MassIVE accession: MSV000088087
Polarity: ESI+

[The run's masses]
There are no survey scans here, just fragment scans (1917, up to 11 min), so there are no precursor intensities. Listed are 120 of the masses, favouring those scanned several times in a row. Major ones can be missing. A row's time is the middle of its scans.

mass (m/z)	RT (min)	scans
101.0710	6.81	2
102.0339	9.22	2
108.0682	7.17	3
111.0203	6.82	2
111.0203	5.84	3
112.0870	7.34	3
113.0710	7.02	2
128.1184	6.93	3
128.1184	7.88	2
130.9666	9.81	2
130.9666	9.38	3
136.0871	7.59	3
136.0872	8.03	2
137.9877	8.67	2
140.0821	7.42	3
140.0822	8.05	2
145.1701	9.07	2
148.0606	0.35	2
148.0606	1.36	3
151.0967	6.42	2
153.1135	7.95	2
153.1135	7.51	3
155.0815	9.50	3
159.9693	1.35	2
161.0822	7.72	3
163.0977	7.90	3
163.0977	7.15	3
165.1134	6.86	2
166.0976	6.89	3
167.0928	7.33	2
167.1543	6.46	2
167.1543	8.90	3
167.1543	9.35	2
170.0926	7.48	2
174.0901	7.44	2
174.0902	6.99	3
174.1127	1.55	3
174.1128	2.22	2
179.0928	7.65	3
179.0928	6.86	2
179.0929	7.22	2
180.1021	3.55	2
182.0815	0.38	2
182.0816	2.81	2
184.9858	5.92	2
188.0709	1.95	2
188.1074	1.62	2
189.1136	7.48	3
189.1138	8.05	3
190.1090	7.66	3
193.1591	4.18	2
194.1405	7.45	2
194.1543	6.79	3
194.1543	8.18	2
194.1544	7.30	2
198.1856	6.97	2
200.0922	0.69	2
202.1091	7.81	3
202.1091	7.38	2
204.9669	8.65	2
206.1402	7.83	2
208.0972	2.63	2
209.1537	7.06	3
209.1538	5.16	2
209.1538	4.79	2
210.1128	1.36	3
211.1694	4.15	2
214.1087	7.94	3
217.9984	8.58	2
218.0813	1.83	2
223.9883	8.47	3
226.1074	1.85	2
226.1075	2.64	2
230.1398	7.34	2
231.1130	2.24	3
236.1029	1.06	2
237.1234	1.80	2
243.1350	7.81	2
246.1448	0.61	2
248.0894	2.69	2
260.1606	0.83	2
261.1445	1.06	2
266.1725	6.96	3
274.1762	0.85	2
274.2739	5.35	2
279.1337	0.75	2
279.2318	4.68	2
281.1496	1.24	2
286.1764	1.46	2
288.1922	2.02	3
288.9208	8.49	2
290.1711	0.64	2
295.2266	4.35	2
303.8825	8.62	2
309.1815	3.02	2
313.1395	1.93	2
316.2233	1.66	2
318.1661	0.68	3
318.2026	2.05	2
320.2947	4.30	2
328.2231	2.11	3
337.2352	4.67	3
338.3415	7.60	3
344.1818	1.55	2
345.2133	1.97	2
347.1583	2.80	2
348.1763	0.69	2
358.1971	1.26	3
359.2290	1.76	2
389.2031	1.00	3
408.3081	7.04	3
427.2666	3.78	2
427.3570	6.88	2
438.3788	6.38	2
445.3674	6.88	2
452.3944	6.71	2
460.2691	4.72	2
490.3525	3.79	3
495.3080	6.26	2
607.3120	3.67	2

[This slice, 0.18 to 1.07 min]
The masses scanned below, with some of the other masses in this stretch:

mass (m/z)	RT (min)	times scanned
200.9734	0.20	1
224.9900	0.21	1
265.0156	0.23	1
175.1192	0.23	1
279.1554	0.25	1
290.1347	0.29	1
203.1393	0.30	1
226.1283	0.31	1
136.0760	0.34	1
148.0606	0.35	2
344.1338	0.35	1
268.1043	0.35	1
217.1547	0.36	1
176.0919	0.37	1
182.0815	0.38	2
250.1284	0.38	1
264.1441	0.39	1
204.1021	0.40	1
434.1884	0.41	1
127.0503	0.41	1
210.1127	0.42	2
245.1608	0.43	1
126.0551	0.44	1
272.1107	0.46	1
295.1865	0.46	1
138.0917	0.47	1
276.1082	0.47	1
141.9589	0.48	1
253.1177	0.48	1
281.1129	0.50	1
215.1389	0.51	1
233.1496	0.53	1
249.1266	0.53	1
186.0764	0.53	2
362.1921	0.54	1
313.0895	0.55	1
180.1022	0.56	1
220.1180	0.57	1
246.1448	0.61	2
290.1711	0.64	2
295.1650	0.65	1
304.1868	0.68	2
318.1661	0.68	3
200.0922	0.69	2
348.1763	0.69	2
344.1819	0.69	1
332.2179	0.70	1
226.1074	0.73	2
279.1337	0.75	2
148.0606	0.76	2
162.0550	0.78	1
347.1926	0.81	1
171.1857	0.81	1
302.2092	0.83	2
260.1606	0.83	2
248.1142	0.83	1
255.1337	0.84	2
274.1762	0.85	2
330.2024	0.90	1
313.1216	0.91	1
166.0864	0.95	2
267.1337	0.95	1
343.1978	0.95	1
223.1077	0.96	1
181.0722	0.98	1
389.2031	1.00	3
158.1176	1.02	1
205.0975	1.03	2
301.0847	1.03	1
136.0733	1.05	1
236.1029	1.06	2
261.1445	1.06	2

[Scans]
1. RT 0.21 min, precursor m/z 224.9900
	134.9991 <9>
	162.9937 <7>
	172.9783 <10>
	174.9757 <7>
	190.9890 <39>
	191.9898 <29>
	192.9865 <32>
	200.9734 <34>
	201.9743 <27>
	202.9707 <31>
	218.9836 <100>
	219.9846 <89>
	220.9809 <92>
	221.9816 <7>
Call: Likely iron adduct ion: FeC8H11NOS+.

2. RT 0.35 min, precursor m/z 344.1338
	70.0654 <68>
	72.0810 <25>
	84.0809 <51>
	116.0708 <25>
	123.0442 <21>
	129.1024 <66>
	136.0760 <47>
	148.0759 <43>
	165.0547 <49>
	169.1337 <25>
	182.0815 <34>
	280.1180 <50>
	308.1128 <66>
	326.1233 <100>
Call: Likely N-Fructosyl tyrosine, O=C(O)C(Cc1ccc(O)cc1)NCC1(O)OC(CO)C(O)C1O or a close isomer (C15H21NO8, [M+H]+). Likely class: Carboxylic acids and derivatives.
Candidates for C15H21NO8 [M+H]+, with the chance of each:
N-Fructosyl tyrosine, O=C(O)C(Cc1ccc(O)cc1)NCC1(O)OC(CO)C(O)C1O 11%
N-(1-deoxy-fructopyranos-1-yl)-tyrosine betaine, O=C(O)C(Cc1ccc(O)cc1)NCC1(O)OCC(O)C(O)C1O 4%
O=C(O)C(Cc1ccc(O)cc1)NC1(CO)OC(CO)C(O)C1O 4%
something else 81%
Peak assignments:
70.0654: C4H8N+
72.0810: C4H10N+
84.0809: C5H10N+
116.0708: C5H10NO2+
123.0442: C7H7O2+
136.0760: C8H10NO+
148.0759: C9H10NO+
165.0547: C9H9O3+
182.0815: C9H12NO3+
280.1180: C14H18NO5+
308.1128: C15H18NO6+
326.1233: C15H20NO7+

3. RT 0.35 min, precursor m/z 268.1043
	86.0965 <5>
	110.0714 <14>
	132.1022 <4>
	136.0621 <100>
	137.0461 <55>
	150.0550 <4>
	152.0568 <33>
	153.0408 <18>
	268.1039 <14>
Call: [M+H]+ of C10H13N5O4, probably Adenosine, Nc1ncnc2c1ncn2C1OC(CO)C(O)C1O. Likely class: Purine nucleosides.
Candidates for C10H13N5O4 [M+H]+, with the chance of each:
Adenosine, Nc1ncnc2c1ncn2C1OC(CO)C(O)C1O 77%
something else 23%
Peak assignments:
110.0714: C5H8N3+
136.0621: C5H6N5+ protonated adenine
137.0461: C5H5N4O+
150.0550: C8H8NO2+
152.0568: C5H6N5O+
153.0408: C5H5N4O2+
268.1039: C10H14N5O4+ (precursor)

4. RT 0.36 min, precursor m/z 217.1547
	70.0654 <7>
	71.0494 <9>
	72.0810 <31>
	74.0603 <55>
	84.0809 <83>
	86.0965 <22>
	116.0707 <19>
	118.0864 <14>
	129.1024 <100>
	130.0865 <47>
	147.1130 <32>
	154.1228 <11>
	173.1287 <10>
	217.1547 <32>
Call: Level 3: C10H20N2O3 | [M+H]+ | Lys-C4:0 or isomer | CCCC(=O)NC(CCCCN)C(=O)O The spectrum does not separate it from C4:0 N-Acyl Lysine (CCCC(=O)NCCCCC(N)C(=O)O).
Peak assignments:
70.0654: C4H8N+
71.0494: C4H7O+
72.0810: C4H10N+
74.0603: C3H8NO+
84.0809: C5H10N+
86.0965: C5H12N+
116.0707: C5H10NO2+
129.1024: C6H13N2O+
130.0865: C6H12NO2+
147.1130: C6H15N2O2+
154.1228: C9H16NO+
217.1547: C10H21N2O3+ (precursor)

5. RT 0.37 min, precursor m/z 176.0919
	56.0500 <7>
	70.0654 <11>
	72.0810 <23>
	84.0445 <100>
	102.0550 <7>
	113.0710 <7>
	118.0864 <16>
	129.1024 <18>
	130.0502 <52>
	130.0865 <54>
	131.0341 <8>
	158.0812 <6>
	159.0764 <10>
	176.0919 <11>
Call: [M+H]+ of C7H13NO4, probably Poly(gamma-ethyl L-glutamate), CCOC(=O)CCC(N)C(=O)O. Likely class: Carboxylic acids and derivatives.
Candidates for C7H13NO4 [M+H]+, with the chance of each:
Poly(gamma-ethyl L-glutamate), CCOC(=O)CCC(N)C(=O)O 73%
something else 27%
Peak assignments:
56.0500: C3H6N+
70.0654: C4H8N+
72.0810: C4H10N+
84.0445: C4H6NO+
102.0550: C4H8NO2+ (piece *CCC(N)C(=O)O)
118.0864: C5H12NO2+
130.0502: C5H8NO3+
130.0865: C6H12NO2+
131.0341: C5H7O4+
158.0812: C7H12NO3+
176.0919: C7H14NO4+ (precursor)

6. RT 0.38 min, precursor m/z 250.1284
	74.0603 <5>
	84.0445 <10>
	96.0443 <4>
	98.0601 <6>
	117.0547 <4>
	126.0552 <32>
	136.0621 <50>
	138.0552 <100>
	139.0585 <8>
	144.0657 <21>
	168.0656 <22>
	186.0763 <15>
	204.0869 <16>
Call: [M+H]+ of C10H19NO6; best candidate, uncertain: CCOC1OC(CO)C(O)C(O)C1NC(C)=O.
Candidates for C10H19NO6 [M+H]+, with the chance of each:
CCOC1OC(CO)C(O)C(O)C1NC(C)=O 64%
something else 36%
Peak assignments:
74.0603: C3H8NO+
84.0445: C4H6NO+
96.0443: C5H6NO+
98.0601: C5H8NO+
117.0547: C5H9O3+
126.0552: C6H8NO2+
138.0552: C7H8NO2+
144.0657: C6H10NO3+
168.0656: C8H10NO3+
186.0763: C8H12NO4+
204.0869: C8H14NO5+

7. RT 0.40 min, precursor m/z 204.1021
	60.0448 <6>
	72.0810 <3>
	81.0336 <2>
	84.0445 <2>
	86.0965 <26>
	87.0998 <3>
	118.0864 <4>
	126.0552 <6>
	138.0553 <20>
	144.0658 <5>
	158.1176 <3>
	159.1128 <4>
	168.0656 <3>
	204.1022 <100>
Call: Ion formula probably C12H14NO2+.

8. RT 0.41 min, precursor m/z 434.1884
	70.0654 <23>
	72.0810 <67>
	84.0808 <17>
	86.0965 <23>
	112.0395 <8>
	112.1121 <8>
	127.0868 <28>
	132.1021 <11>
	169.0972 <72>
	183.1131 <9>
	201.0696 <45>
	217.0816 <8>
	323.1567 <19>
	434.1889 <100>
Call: Likely formula C17H31N5O4S2 ([M+H]+, ion C17H32N5O4S2+). Likely class: Carboxylic acids and derivatives.
Peak assignments:
70.0654: C4H8N+
72.0810: C4H10N+
84.0808: C5H10N+
86.0965: C5H12N+
112.0395: C5H6NO2+
112.1121: C7H14N+
127.0868: C6H11N2O+
132.1021: C6H14NO2+
169.0972: C8H13N2O2+
183.1131: C9H15N2O2+
217.0816: C6H11N5O4+•
323.1567: C12H27N4O2S2+
434.1889: C17H32N5O4S2+ (precursor)

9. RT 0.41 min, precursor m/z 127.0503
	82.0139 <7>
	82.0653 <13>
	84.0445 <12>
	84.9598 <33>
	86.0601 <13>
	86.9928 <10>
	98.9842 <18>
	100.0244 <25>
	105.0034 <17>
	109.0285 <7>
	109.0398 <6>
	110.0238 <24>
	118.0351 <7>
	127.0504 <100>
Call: The ion is C5H7N2O2+.

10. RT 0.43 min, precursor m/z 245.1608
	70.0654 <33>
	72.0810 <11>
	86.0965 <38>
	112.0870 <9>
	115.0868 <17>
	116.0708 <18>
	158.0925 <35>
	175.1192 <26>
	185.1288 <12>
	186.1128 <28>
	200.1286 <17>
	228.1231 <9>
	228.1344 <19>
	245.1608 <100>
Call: Tentatively C4:0 N-Acyl Arginine, CCCC(=O)NC(CCCNC(=N)N)C(=O)O or a related isomer (C10H20N4O3, [M+H]+). The candidate was generated in silico. Likely class: Carboxylic acids and derivatives.
Peak assignments:
70.0654: C4H8N+
72.0810: C4H10N+
86.0965: C5H12N+
112.0870: C5H10N3+
115.0868: C5H11N2O+
116.0708: C5H10NO2+
158.0925: C6H12N3O2+
175.1192: C6H15N4O2+
185.1288: C9H17N2O2+
186.1128: C9H16NO3+
228.1344: C10H18N3O3+
245.1608: C10H21N4O3+ (precursor)

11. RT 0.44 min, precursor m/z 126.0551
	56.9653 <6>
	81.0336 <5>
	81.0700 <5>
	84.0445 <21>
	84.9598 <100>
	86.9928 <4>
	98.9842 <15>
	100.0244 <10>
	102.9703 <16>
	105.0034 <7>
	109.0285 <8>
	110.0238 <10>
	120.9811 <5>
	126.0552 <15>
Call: Ion formula probably C6H8NO2+. A better scan would help confirm this. Some main peaks are unassigned, so the spectrum may be mixed.

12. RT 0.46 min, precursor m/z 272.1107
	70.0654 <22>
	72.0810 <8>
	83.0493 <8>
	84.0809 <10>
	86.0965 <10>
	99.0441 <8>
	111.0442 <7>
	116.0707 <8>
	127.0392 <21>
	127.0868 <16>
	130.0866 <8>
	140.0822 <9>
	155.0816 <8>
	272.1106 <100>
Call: Appears at about the same time as scan 6, and the two masses fit one molecule, C10H19NO6, as [M+H]+ there and [M+Na]+ here. So this ion is probably C10H19NNaO6+.
Peak assignments:
70.0654: C4H8N+
72.0810: C4H10N+
83.0493: C5H7O+
84.0809: C5H10N+
86.0965: C5H12N+
99.0441: C5H7O2+
111.0442: C6H7O2+
116.0707: C5H10NO2+
127.0392: C6H7O3+
130.0866: C6H12NO2+
272.1106: C10H19NNaO6+ (precursor)

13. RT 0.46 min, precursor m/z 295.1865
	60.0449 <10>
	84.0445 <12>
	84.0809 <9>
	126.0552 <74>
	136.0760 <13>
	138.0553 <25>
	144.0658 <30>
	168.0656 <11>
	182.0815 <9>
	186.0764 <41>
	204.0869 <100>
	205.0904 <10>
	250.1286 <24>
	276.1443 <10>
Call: Likely formula C12H23NO6 ([M+NH4]+, ion C12H27N2O6+). Likely class: Organooxygen compounds.
Candidates for C12H23NO6 [M+NH4]+, with the chance of each:
CCC(C)OC1OC(CO)C(O)C(O)C1NC(C)=O 9%
CCCCOC1OC(CO)C(O)C(O)C1NC(C)=O 9%
tert-Butyl 2-acetamido-2-deoxy-b-glucopyranoside, CC(=O)NC1C(OC(C)(C)C)OC(CO)C(O)C1O 9%
something else 73%
Peak assignments:
60.0449: C2H6NO+
84.0445: C4H6NO+
84.0809: C5H10N+
126.0552: C6H8NO2+
136.0760: C8H10NO+
138.0553: C7H8NO2+
144.0658: C6H10NO3+
182.0815: C9H12NO3+
250.1286: C10H20NO6+

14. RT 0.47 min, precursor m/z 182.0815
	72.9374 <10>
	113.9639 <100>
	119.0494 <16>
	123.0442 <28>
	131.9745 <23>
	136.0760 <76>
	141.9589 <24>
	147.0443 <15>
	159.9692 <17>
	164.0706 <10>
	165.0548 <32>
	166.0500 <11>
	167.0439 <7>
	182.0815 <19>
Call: The ion is C9H12NO3+. Likely class: Carboxylic acids and derivatives.
Peak assignments:
119.0494: C8H7O+
123.0442: C7H7O2+
136.0760: C8H10NO+
147.0443: C9H7O2+
164.0706: C9H10NO2+
165.0548: C9H9O3+
166.0500: C8H8NO3+
182.0815: C9H12NO3+ (precursor)

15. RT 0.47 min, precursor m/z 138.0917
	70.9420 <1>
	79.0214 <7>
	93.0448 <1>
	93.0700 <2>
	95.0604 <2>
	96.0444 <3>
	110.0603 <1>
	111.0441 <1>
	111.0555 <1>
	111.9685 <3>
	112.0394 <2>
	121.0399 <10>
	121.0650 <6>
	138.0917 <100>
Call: Ion formula probably C8H12NO+. A better scan would help confirm this.

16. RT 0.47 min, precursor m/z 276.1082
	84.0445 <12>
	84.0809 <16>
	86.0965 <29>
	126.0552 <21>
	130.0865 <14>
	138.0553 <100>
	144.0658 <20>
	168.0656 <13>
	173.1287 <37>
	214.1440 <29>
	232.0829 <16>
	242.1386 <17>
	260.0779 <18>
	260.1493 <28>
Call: Likely formula C11H17NO7 ([M+H]+, ion C11H18NO7+).
Candidates, with the chance of each:
N-Acetylmuramic Acid, CC(=O)NC1C(O)OC(CO)C(O)C1OC(C)C(=O)O as [M+H-H2O]+ 20%
CC(O)=NC1C2OCC(O2)C(O)C1OC(C)C(=O)O as [M+H]+ 8%
something else 72%
Peak assignments:
84.0445: C4H6NO+
84.0809: C5H10N+
86.0965: C5H12N+
126.0552: C6H8NO2+
130.0865: C6H12NO2+
138.0553: C7H8NO2+
144.0658: C6H10NO3+
168.0656: C8H10NO3+

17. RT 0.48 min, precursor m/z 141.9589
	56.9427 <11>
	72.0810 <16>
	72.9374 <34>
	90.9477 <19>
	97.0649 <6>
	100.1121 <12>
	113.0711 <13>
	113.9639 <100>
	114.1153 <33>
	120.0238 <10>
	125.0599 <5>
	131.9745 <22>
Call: Reads as inorganic or metal-containing ion.

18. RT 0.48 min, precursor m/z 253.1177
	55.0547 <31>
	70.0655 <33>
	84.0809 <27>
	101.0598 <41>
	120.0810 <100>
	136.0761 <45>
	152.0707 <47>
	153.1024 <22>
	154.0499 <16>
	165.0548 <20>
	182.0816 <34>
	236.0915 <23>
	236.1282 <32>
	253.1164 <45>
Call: Likely formula C12H16N2O4 ([M+H]+, ion C12H17N2O4+). A better scan would help confirm this.
Candidates for C12H16N2O4 [M+H]+, with the chance of each:
CC(N)C(=O)NC(Cc1ccc(O)cc1)C(=O)O 19%
H-Beta-Ala-Tyr-OH, NCCC(=O)NC(Cc1ccc(O)cc1)C(=O)O 7%
something else 74%
Peak assignments:
55.0547: C4H7+
70.0655: C4H8N+
84.0809: C5H10N+
101.0598: C5H9O2+
120.0810: C8H10N+
136.0761: C8H10NO+
152.0707: C8H10NO2+
153.1024: C8H13N2O+
154.0499: C7H8NO3+
165.0548: C9H9O3+
182.0816: C9H12NO3+
236.0915: C12H14NO4+
253.1164: C12H17N2O4+ (precursor)

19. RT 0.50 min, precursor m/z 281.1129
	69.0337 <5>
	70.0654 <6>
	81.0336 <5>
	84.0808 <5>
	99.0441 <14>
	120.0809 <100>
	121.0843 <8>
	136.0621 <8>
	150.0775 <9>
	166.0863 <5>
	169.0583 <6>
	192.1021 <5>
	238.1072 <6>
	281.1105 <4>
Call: Tentatively H-phe-asp-oh, NC(Cc1ccccc1)C(=O)NC(CC(=O)O)C(=O)O or a related isomer (C13H16N2O5, [M+H]+). Likely class: Carboxylic acids and derivatives.
Peak assignments:
69.0337: C4H5O+
70.0654: C4H8N+
81.0336: C5H5O+
84.0808: C5H10N+
99.0441: C5H7O2+
120.0809: C8H10N+
166.0863: C9H12NO2+
192.1021: C11H14NO2+
238.1072: C12H16NO4+
281.1105: C13H17N2O5+ (precursor)

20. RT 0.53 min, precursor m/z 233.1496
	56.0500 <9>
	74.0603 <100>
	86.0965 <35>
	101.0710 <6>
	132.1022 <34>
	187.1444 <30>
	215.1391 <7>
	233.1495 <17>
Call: Likely formula C10H20N2O4 ([M+H]+, ion C10H21N2O4+). Likely class: Carboxylic acids and derivatives.
Peak assignments:
56.0500: C3H6N+
74.0603: C3H8NO+
86.0965: C5H12N+
101.0710: C4H9N2O+
132.1022: C6H14NO2+
187.1444: C9H19N2O2+
215.1391: C10H19N2O3+
233.1495: C10H21N2O4+ (precursor)

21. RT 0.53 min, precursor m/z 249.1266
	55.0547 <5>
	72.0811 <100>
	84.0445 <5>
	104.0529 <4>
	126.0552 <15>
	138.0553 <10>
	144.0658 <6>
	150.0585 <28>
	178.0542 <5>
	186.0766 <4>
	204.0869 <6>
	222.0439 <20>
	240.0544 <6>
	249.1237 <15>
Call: Likely formula C10H20N2O3S ([M+H]+, ion C10H21N2O3S+). Likely class: Carboxylic acids and derivatives.
Peak assignments:
55.0547: C4H7+
72.0811: C4H10N+
84.0445: C4H6NO+
104.0529: C4H10NS+
126.0552: C6H8NO2+
138.0553: C7H8NO2+
144.0658: C6H10NO3+
150.0585: C5H12NO2S+
178.0542: C6H12NO3S+

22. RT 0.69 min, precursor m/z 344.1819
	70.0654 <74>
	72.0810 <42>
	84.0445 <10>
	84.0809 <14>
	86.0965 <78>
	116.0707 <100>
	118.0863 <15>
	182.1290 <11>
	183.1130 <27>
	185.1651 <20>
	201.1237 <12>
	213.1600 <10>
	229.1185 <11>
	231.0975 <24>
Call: Tentatively Leu-Asp-Pro, CC(C)CC(N)C(=O)NC(CC(=O)O)C(=O)N1CCCC1C(=O)O or a related isomer (C15H25N3O6, [M+H]+).
Candidates for C15H25N3O6 [M+H]+, with the chance of each:
Leu-Asp-Pro, CC(C)CC(N)C(=O)NC(CC(=O)O)C(=O)N1CCCC1C(=O)O 17%
Ile-Asp-Pro, CCC(C)C(N)C(=O)NC(CC(=O)O)C(=O)N1CCCC1C(=O)O 8%
something else 75%
Peak assignments:
70.0654: C4H8N+
72.0810: C4H10N+
84.0445: C4H6NO+
84.0809: C5H10N+
86.0965: C5H12N+
116.0707: C5H10NO2+
118.0863: C5H12NO2+
182.1290: C9H16N3O+
183.1130: C9H15N2O2+
185.1651: C10H21N2O+
201.1237: C9H17N2O3+
213.1600: C11H21N2O2+
229.1185: C10H17N2O4+
231.0975: C9H15N2O5+

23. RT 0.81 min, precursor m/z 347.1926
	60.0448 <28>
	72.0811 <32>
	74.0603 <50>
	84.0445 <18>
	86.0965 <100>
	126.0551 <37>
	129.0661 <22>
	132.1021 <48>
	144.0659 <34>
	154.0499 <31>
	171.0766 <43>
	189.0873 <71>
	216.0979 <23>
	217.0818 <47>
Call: Likely formula C14H26N4O6 ([M+H]+, ion C14H27N4O6+).
Peak assignments:
60.0448: C2H6NO+
72.0811: C4H10N+
74.0603: C3H8NO+
84.0445: C4H6NO+
86.0965: C5H12N+
126.0551: C6H8NO2+
129.0661: C5H9N2O2+
132.1021: C6H14NO2+
144.0659: C6H10NO3+
154.0499: C7H8NO3+
171.0766: C7H11N2O3+
189.0873: C7H13N2O4+
216.0979: C8H14N3O4+
217.0818: C8H13N2O5+

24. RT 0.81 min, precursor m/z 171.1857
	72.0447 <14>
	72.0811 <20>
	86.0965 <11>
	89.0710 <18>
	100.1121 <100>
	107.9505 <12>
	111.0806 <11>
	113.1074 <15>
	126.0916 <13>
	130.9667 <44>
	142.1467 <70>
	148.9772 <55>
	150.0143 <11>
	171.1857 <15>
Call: Likely formula C10H22N2 ([M+H]+, ion C10H23N2+). A better scan would help confirm this.
Candidates for C10H22N2 [M+H]+, with the chance of each:
N,N,N',N'-tetraethylethene-1,2-diamine, CCN(C=CN(CC)CC)CC 16%
something else 84%
Peak assignments:
72.0811: C4H10N+
86.0965: C5H12N+
100.1121: C6H14N+
113.1074: C6H13N2+
171.1857: C10H23N2+ (precursor)

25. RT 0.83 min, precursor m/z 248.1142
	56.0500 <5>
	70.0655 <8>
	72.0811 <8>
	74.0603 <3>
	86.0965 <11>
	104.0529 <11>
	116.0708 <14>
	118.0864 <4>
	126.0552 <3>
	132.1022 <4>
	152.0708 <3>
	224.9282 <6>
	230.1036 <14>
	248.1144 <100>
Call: Ion formula probably C10H19N2O3S+. What was isolated is the M+1 isotope of that ion.

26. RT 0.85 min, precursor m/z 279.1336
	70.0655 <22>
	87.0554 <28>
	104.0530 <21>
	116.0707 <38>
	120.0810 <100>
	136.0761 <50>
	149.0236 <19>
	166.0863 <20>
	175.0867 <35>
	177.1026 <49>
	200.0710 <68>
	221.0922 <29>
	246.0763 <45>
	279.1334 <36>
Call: Likely formula C14H18N2O4 ([M+H]+, ion C14H19N2O4+). A better scan would help confirm this.
Peak assignments:
70.0655: C4H8N+
87.0554: C3H7N2O+
116.0707: C5H10NO2+
120.0810: C8H10N+
136.0761: C8H10NO+
149.0236: C8H5O3+
166.0863: C9H12NO2+
175.0867: C10H11N2O+
177.1026: C10H13N2O+
200.0710: C12H10NO2+
221.0922: C11H13N2O3+
279.1334: C14H19N2O4+ (precursor)

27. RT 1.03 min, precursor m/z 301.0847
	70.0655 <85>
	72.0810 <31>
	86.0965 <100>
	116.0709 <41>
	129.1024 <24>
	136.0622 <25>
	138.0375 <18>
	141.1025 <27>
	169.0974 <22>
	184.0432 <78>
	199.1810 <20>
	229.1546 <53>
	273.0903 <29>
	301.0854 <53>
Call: Ion formula probably C12H17N2O5S+.
Peak assignments:
70.0655: C4H8N+
72.0810: C4H10N+
86.0965: C5H12N+
116.0709: C5H10NO2+
129.1024: C6H13N2O+
138.0375: C7H8NS+
141.1025: C7H13N2O+
169.0974: C8H13N2O2+
184.0432: C8H10NO2S+
273.0903: C11H17N2O4S+
301.0854: C12H17N2O5S+ (precursor)

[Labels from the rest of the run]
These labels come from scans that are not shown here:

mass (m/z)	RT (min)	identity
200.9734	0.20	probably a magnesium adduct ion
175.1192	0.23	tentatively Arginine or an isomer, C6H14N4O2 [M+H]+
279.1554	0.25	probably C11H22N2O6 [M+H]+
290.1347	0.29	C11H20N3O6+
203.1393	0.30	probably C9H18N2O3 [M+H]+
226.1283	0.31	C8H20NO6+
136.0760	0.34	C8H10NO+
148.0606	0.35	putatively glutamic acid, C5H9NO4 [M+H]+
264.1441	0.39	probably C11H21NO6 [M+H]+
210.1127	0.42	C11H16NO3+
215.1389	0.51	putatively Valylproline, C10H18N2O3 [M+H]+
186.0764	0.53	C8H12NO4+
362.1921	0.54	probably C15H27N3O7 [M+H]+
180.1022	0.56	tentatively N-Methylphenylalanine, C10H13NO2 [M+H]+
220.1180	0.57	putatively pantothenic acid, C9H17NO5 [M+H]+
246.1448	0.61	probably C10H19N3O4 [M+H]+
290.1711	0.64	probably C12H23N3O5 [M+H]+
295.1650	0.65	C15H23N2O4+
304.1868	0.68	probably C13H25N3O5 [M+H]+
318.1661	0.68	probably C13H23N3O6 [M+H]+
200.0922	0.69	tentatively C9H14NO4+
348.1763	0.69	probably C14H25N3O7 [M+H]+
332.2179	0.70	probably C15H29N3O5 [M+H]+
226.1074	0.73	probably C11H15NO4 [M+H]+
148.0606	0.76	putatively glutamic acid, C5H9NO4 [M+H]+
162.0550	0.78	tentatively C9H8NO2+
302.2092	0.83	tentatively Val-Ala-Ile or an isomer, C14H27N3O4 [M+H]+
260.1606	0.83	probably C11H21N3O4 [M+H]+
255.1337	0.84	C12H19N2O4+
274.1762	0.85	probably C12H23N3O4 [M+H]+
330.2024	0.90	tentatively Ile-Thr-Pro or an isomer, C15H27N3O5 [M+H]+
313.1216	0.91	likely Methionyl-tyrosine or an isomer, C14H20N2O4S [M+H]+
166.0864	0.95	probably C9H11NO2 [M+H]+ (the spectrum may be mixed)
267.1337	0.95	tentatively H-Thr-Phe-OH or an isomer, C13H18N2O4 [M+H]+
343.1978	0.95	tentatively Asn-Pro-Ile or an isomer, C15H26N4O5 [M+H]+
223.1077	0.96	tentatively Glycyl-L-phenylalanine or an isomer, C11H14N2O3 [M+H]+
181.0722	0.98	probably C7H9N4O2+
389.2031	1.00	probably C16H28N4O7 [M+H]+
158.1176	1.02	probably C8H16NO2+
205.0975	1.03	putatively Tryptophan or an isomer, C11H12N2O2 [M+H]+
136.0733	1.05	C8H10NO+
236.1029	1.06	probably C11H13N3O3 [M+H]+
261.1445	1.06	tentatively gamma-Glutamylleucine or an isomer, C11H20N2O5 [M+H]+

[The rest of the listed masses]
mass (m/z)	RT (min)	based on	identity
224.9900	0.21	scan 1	probably an iron adduct ion
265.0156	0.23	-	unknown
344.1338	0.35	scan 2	likely N-Fructosyl tyrosine or an isomer, C15H21NO8 [M+H]+
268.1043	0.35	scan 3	likely Adenosine, C10H13N5O4 [M+H]+
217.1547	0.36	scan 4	tentatively Lys-C4:0 or an isomer, C10H20N2O3 [M+H]+
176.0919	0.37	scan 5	likely Poly(gamma-ethyl L-glutamate), C7H13NO4 [M+H]+
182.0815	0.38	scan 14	C9H12NO3+
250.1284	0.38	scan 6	tentatively CCOC1OC(CO)C(O)C(O)C1NC(C)=O, C10H19NO6 [M+H]+
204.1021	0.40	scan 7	tentatively C12H14NO2+
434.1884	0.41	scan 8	probably C17H31N5O4S2 [M+H]+
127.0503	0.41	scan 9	probably C5H7N2O2+
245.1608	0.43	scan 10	tentatively C4:0 N-Acyl Arginine or an isomer, C10H20N4O3 [M+H]+
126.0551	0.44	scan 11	tentatively C6H8NO2+ (the spectrum may be mixed)
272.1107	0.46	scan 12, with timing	probably [M+Na]+ of the molecule that gives 250.1284 (tentatively CCOC1OC(CO)C(O)C(O)C1NC(C)=O)
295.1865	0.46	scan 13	probably C12H23NO6 [M+NH4]+
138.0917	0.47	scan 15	tentatively C8H12NO+
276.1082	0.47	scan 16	probably C11H17NO7 [M+H]+
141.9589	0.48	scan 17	probably an inorganic or metal-containing ion
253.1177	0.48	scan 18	probably C12H16N2O4 [M+H]+
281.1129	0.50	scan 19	tentatively H-phe-asp-oh or an isomer, C13H16N2O5 [M+H]+
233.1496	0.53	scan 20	probably C10H20N2O4 [M+H]+
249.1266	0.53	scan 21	probably C10H20N2O3S [M+H]+
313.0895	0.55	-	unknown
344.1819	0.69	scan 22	tentatively Leu-Asp-Pro or an isomer, C15H25N3O6 [M+H]+
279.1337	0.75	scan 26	probably C14H18N2O4 [M+H]+
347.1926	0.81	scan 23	probably C14H26N4O6 [M+H]+
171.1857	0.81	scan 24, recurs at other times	probably C10H22N2 [M+H]+ (perhaps background, or a peak's tail)
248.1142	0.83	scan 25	perhaps an isotope peak of C10H19N2O3S+
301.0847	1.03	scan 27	tentatively C12H17N2O5S+

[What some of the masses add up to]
- At 0.38 min, 2 masses probably come from one molecule, tentatively CCOC1OC(CO)C(O)C(O)C1NC(C)=O (C10H19NO6): 250.1284 [M+H]+ and 272.1107 [M+Na]+.